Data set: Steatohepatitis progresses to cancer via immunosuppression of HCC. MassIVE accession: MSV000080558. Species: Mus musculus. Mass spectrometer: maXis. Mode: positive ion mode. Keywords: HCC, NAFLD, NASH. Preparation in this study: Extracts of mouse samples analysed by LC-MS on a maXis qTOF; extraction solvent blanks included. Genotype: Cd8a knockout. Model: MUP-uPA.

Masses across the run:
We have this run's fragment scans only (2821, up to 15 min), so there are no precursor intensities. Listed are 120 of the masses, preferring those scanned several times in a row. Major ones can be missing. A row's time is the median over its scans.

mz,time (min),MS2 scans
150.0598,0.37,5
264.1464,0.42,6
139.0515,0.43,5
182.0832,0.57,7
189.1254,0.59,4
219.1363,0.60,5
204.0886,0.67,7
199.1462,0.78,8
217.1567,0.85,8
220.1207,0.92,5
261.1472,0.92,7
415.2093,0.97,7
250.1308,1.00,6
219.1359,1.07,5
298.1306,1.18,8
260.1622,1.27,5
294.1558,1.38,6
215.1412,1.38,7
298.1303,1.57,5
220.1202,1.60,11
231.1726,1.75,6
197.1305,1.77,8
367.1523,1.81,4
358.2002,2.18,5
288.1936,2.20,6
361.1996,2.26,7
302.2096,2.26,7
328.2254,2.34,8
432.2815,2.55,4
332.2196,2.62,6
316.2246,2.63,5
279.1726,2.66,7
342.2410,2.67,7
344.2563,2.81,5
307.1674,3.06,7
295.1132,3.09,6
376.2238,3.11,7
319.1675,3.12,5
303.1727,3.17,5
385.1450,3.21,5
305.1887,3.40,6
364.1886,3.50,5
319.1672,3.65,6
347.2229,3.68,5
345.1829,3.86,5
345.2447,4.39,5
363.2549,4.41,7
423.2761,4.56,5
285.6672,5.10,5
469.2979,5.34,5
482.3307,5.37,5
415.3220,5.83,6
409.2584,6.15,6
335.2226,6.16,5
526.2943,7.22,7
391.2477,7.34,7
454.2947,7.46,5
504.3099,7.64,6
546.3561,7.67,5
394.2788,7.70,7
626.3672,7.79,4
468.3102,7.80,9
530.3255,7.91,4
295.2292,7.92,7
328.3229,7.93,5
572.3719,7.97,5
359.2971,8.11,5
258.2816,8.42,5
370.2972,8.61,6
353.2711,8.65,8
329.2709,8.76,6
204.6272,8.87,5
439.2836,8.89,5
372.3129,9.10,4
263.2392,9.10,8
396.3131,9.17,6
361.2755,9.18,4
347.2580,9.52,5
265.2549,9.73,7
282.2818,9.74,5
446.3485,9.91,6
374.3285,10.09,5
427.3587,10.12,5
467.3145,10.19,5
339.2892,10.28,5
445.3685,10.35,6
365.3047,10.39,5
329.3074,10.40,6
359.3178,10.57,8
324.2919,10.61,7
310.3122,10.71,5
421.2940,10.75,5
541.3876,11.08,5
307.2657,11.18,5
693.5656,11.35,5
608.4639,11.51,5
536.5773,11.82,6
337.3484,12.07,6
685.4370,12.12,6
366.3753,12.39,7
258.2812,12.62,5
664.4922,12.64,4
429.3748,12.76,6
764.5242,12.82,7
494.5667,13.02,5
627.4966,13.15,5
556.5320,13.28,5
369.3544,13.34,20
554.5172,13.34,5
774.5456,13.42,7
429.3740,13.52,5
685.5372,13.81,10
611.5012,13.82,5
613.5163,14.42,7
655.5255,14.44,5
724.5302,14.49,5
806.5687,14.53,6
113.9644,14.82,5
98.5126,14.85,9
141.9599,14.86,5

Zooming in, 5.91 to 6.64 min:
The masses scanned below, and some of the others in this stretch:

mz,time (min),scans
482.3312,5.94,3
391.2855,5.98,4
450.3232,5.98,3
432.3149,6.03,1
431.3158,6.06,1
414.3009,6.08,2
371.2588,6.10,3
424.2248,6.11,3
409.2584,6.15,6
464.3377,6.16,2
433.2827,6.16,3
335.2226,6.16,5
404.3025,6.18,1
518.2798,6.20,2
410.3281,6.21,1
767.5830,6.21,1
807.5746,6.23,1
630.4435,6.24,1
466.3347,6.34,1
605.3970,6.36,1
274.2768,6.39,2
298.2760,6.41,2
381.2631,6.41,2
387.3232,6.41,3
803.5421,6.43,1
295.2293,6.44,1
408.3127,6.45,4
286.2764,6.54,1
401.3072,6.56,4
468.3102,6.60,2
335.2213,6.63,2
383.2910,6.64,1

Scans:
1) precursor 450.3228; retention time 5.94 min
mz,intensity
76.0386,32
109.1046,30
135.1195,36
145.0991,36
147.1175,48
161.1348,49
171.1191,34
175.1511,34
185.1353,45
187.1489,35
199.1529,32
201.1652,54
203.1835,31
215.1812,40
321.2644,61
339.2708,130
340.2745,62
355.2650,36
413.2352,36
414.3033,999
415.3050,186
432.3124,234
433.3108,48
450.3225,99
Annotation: [M+H]+ of C26H43NO5. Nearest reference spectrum Glycoursodeoxycholic acid, CC(CCC(=O)NCC(=O)O)C1CCC2C3C(O)CC4CC(O)CCC4(C)C3CCC12C; the fit is partial, so an isomer is as likely.
Assigned peaks:
450.3225 C26H44NO5+ precursor
432.3124 C26H42NO4+ loss of H2O
414.3033 C26H40NO3+ loss of 2 H2O
339.2708 C24H35O+
321.2644 C17H37O5+ loss of C9H7N
215.1812 C16H23+
201.1652 C15H21+
187.1489 C14H19+
185.1353 C14H17+
175.1511 C13H19+
161.1348 C12H17+
147.1175 C11H15+
135.1195 C10H15+

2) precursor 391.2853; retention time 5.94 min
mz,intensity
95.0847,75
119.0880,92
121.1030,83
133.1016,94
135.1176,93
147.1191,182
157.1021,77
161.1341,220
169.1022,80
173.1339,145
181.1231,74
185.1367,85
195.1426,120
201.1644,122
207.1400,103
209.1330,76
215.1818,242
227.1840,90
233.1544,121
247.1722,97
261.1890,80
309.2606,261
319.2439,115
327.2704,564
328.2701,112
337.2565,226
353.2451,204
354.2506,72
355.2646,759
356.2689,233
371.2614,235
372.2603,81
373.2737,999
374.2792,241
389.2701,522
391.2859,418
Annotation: Composition C24H39O4+; not identified further. Likely class: Steroids and steroid derivatives.
Assigned peaks:
391.2859 C24H39O4+ precursor
373.2737 C24H37O3+ loss of H2O
355.2646 C24H35O2+ loss of 2 H2O
337.2565 C24H33O+ loss of 3 H2O
327.2704 C23H35O+ loss of CH2O2 + H2O
319.2439 C24H31+
309.2606 C23H33+
261.1890 C17H25O2+ loss of C7H14O2
247.1722 C16H23O2+ loss of C8H16O2
233.1544 C15H21O2+ loss of C9H18O2
215.1818 C16H23+ loss of C8H16O4
209.1330 C16H17+
207.1400 C13H19O2+ loss of C11H20O2
201.1644 C15H21+ loss of C9H18O4
181.1231 C11H17O2+
173.1339 C13H17+
169.1022 C13H13+
161.1341 C12H17+
157.1021 C12H13+
147.1191 C11H15+
135.1176 C10H15+
133.1016 C10H13+
121.1030 C9H13+
119.0880 C9H11+
95.0847 C7H11+

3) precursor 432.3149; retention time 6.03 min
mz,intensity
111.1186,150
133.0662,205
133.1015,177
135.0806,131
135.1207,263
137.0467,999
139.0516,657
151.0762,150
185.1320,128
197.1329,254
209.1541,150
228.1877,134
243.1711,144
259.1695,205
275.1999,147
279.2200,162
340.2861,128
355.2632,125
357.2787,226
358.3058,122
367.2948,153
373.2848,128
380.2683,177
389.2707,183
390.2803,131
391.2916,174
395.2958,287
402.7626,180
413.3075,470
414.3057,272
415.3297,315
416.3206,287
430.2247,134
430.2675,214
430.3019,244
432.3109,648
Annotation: Tentative composition C26H42NO4+.
Assigned peaks:
432.3109 C26H42NO4+ precursor
414.3057 C26H40NO3+ loss of H2O
391.2916 C24H39O4+ loss of C2H3N
389.2707 C24H37O4+ loss of C2H5N
357.2787 C24H37O2+ loss of C2H5NO2
355.2632 C24H35O2+ loss of C2H7NO2
340.2861 C20H38NO3+ loss of C6H4O
275.1999 C18H27O2+ loss of C8H15NO2
259.1695 C17H23O2+ loss of C9H19NO2
209.1541 C13H21O2+
197.1329 C15H17+
185.1320 C14H17+
151.0762 C9H11O2+
135.0806 C9H11O+
133.1015 C10H13+
133.0662 C9H9O+
111.1186 C8H15+

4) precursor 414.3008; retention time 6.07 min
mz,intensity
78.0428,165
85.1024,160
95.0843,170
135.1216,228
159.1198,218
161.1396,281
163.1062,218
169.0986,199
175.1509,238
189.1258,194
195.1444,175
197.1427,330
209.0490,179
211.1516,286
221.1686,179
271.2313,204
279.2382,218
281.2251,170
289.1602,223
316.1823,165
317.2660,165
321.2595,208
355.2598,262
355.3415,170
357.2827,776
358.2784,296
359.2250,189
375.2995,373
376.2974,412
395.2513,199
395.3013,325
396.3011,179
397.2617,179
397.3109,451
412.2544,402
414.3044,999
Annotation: Tentative composition C26H40NO3+. Another ion of the same compound would help confirm this.

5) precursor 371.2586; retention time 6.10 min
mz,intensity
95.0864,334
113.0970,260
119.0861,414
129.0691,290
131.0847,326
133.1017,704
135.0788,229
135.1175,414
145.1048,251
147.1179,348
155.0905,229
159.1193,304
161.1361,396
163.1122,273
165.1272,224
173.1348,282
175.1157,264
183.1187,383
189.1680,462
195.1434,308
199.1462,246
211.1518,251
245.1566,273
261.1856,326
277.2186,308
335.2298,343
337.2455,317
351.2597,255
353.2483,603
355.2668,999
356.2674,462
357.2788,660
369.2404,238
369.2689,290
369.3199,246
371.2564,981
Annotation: Tentative composition C24H35O3+.

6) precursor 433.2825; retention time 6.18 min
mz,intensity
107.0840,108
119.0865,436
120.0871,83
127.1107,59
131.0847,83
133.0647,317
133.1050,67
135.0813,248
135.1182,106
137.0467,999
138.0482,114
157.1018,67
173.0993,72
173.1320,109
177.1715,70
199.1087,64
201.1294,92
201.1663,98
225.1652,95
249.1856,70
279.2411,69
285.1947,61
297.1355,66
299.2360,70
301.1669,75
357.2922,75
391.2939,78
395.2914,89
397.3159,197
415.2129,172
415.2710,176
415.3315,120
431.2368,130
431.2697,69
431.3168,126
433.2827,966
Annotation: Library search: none. Formula candidates: C23H37N4O4+, score 0.20. Precursor loses H2O to 415.2710.

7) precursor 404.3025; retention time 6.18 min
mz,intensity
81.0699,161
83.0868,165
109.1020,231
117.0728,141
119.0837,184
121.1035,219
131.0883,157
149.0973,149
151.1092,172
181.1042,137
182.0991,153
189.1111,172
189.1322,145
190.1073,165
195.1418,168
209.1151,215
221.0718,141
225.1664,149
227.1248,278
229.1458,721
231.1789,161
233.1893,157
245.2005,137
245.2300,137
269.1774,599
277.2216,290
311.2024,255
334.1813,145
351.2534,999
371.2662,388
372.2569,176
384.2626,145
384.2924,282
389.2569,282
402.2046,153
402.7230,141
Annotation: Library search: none. No formula scored well. Fragments with one fitting formula: 121.1035 C9H13+, 83.0868 C6H11+.

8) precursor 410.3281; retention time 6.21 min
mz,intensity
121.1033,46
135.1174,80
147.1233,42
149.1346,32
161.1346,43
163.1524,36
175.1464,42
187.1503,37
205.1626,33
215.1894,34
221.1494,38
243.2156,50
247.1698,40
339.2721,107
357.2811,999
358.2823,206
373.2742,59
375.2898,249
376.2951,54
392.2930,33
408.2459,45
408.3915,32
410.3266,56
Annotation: C24H44NO4+; most likely C24H40O4 as [M+NH4]+. No structure assigned.
Possible structures for C24H40O4 [M+NH4]+ (probability):
Deoxycholic acid, CC(CCC(=O)O)C1CCC2C3CCC4CC(O)CCC4(C)C3CC(O)C12C (0.20)
Hyodeoxycholic acid, CC(CCC(=O)O)C1CCC2C3CC(O)C4CC(O)CCC4(C)C3CCC12C (0.12)
ChenoDeoxyCholic acid, CC(CCC(=O)O)C1CCC2C3C(O)CC4CC(O)CCC4(C)C3CCC12C (0.08)
11beta,12beta-Dihydroxy-5beta-cholan-24-oic Acid, CC(CCC(=O)O)C1CCC2C3CCC4CCCCC4(C)C3C(O)C(O)C12C (0.07)
CC(CCC(=O)O)C1CCC2C3CCC4CC(O)CCC4(C)C3C(O)CC12C (0.06)
none of these (0.47)
Assigned peaks:
410.3266 C24H44NO4+ precursor
375.2898 C24H39O3+ loss of H2O + NH3
357.2811 C24H37O2+ loss of 2 H2O + NH3
339.2721 C24H35O+
161.1346 C12H17+
135.1174 C10H15+
121.1033 C9H13+

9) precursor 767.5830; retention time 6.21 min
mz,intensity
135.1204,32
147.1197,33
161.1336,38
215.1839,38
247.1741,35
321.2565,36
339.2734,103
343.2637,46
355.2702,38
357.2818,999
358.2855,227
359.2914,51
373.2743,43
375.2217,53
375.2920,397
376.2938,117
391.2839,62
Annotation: [M+H]+ of C48H78O7; a weak lead is CC(CCC(=O)OC1CCC2(C)C(C1)CC(O)C1C2CCC2(C)C(C(C)CCC(=O)O)CCC12)C1CCC2C3C(O)CC4CC(O)CCC4(C)C3CCC12C or something close to it.
Assigned peaks:
391.2839 C24H39O4+
375.2920 C24H39O3+
375.2217 C22H31O5+
373.2743 C24H37O3+
357.2818 C24H37O2+
343.2637 C23H35O2+
339.2734 C24H35O+

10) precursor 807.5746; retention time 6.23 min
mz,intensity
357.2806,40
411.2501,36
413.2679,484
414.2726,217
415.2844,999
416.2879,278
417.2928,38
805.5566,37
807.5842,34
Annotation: Comes out with scan 8, and the two masses fit one molecule, C24H40O4, as [M+NH4]+ there and [2M+Na]+ here. The ion is then C48H80NaO8+.

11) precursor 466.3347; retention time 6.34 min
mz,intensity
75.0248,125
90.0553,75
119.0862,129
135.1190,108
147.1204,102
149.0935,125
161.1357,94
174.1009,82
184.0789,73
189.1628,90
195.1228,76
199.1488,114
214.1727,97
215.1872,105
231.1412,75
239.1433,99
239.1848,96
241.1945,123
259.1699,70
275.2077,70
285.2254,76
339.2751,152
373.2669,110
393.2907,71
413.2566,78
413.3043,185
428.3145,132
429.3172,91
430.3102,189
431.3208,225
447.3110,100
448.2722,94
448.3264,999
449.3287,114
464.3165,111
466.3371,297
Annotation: Tentative composition C27H48NO3S+. A better scan would help confirm this.
Assigned peaks:
466.3371 C27H48NO3S+ precursor
448.3264 C27H46NO2S+ loss of H2O
339.2751 C21H39OS+ loss of C6H9NO2
275.2077 C15H31O2S+ loss of C12H17NO
259.1699 C17H23O2+
241.1945 C18H25+
239.1848 C15H27S+
239.1433 C17H19O+
199.1488 C15H19+
195.1228 C12H19S+
161.1357 C9H21S+
147.1204 C8H19S+
135.1190 C10H15+
119.0862 C9H11+
90.0553 C3H8NO2+

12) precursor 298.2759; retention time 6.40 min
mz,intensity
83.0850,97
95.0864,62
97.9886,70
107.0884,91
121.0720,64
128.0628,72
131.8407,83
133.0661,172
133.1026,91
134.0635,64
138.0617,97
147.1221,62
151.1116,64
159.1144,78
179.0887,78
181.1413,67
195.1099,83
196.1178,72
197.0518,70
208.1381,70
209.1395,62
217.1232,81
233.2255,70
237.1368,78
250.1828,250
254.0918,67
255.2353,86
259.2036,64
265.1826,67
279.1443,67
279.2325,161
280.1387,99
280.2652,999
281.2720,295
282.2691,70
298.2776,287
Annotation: Composition C18H36NO2+; not identified further.
Assigned peaks:
298.2776 C18H36NO2+ precursor
280.2652 C18H34NO+ loss of H2O
255.2353 C16H31O2+ loss of C2H5N
233.2255 C17H29+
151.1116 C10H15O+
133.1026 C10H13+
95.0864 C7H11+
83.0850 C6H11+

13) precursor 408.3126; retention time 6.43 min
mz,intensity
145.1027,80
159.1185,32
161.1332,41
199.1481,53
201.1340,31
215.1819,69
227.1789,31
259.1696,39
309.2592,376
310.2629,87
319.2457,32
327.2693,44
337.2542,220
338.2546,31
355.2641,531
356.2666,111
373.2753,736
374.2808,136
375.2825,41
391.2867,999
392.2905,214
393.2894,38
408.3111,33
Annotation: Tentative: 12-Ketolithocholic acid (C24H38O4, [M+NH4]+), CC(CCC(=O)O)C1CCC2C3CCC4CC(O)CCC4(C)C3CC(=O)C12C, or a close isomer.
Assigned peaks:
408.3111 C24H42NO4+ precursor
391.2867 C24H39O4+ loss of NH3
373.2753 C24H37O3+ loss of H2O + NH3
355.2641 C24H35O2+ loss of 2 H2O + NH3
337.2542 C24H33O+
309.2592 C23H33+

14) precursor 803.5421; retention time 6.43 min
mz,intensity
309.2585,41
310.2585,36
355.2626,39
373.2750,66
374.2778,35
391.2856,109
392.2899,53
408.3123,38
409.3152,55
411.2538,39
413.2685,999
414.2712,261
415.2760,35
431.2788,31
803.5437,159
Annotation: Elutes with scan 13, and together they fit one molecule, C24H38O4, as [M+NH4]+ there and [2M+Na]+ here. That would make the ion C48H76NaO8+.

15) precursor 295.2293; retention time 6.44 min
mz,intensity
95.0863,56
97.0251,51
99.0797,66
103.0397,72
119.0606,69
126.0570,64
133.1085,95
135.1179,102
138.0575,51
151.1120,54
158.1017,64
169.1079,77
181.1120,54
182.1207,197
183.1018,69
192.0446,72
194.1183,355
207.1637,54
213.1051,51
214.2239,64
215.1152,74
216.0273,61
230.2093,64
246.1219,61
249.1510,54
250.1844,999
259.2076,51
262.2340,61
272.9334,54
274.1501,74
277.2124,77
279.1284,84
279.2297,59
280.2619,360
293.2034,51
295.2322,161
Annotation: Tentative composition C18H31O3+. A better scan would help confirm this. Some main peaks are unassigned, so the spectrum may be mixed.

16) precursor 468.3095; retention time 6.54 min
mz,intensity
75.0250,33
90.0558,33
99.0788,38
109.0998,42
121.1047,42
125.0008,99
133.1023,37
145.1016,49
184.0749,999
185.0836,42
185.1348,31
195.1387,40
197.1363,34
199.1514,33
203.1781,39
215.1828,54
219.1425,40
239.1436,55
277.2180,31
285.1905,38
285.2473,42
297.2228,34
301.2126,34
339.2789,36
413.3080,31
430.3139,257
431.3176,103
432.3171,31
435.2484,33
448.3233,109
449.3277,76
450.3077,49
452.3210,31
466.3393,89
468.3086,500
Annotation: Tentative composition C22H47NO7P+. Likely class: Glycerophospholipids.
Assigned peaks:
468.3086 C22H47NO7P+ precursor
215.1828 C16H23+
195.1387 C12H19O2+
185.0836 C9H13O4+
145.1016 C11H13+
125.0008 C2H6O4P+

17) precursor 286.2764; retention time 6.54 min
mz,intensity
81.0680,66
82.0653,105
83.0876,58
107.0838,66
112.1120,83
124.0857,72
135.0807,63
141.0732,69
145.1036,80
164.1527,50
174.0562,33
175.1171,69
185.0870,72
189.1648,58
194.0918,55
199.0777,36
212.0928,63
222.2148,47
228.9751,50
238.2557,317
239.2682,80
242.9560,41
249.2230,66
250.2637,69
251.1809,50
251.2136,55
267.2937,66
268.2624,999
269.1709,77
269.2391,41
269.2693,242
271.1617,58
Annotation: C17H36NO2+; most likely C17H35NO2 as [M+H]+. No structure assigned.
Assigned peaks:
268.2624 C17H34NO+ loss of H2O
238.2557 C16H32N+ loss of CH4O2
112.1120 C7H14N+ loss of C10H22O2
83.0876 C6H11+
82.0653 C5H8N+

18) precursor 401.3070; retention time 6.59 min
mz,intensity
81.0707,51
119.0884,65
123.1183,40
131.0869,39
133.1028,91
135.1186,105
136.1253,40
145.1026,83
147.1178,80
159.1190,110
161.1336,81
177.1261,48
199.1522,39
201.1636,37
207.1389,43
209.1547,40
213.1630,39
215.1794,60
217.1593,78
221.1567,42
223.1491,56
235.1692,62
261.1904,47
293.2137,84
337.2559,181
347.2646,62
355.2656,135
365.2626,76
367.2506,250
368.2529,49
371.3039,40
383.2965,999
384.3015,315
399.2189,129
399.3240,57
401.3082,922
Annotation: Composition C26H41O3+; not identified further. Likely class: Steroids and steroid derivatives.
Assigned peaks:
401.3082 C26H41O3+ precursor
383.2965 C26H39O2+ loss of H2O
355.2656 C24H35O2+ loss of C2H6O
347.2646 C22H35O3+ loss of C4H6
337.2559 C24H33O+
293.2137 C18H29O3+ loss of C8H12
235.1692 C15H23O2+ loss of C11H18O
221.1567 C14H21O2+ loss of C12H20O
217.1593 C15H21O+ loss of C11H20O2
215.1794 C16H23+ loss of C10H18O3
207.1389 C13H19O2+ loss of C13H22O
161.1336 C12H17+
159.1190 C12H15+
147.1178 C11H15+
145.1026 C11H13+
135.1186 C10H15+
133.1028 C10H13+
81.0707 C6H9+

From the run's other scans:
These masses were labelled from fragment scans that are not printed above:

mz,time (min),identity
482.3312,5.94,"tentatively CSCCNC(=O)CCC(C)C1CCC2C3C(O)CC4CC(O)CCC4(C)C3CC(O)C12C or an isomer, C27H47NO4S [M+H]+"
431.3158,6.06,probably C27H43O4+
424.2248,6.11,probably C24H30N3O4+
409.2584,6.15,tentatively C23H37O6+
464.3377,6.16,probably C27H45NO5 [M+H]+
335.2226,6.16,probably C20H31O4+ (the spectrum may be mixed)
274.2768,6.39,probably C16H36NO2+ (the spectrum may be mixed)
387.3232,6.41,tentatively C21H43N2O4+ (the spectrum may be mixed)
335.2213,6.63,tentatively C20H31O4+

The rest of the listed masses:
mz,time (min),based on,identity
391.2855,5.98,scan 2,C24H39O4+
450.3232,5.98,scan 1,"tentatively Glycoursodeoxycholic acid or an isomer, C26H43NO5 [M+H]+"
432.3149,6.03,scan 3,tentatively C26H42NO4+
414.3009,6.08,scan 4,tentatively C26H40NO3+
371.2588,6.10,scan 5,tentatively C24H35O3+
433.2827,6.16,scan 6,not assigned
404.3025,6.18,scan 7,not assigned
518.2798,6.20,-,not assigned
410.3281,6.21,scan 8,probably C24H40O4 [M+NH4]+
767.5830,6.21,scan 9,"tentatively CC(CCC(=O)OC1CCC2(C)C(C1)CC(O)C1C2CCC2(C)C(C(C)CCC(=O)O)CCC12)C1CCC2C3C(O)CC4CC(O)CCC4(C)C3CCC12C or an isomer, C48H78O7 [M+H]+"
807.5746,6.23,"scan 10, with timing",probably [2M+Na]+ of the molecule that gives 410.3281 (C24H40O4)
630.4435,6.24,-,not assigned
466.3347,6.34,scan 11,tentatively C27H48NO3S+
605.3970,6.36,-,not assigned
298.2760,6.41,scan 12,C18H36NO2+
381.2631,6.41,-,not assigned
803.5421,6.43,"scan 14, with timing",probably [2M+Na]+ of the molecule that gives 408.3127 (tentatively 12-Ketolithocholic acid or an isomer)
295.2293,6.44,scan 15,tentatively C18H31O3+ (the spectrum may be mixed)
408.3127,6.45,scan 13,"tentatively 12-Ketolithocholic acid or an isomer, C24H38O4 [M+NH4]+"
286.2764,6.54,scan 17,probably C17H35NO2 [M+H]+
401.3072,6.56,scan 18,C26H41O3+
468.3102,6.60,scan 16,tentatively C22H47NO7P+
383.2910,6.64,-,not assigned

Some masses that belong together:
- At 6.21 min, 2 masses probably come from one molecule, C24H40O4: 410.3281 [M+NH4]+ and 807.5746 [2M+Na]+.
- At 6.45 min, 2 masses probably come from one molecule, tentatively 12-Ketolithocholic acid or an isomer (C24H38O4): 408.3127 [M+NH4]+ and 803.5421 [2M+Na]+.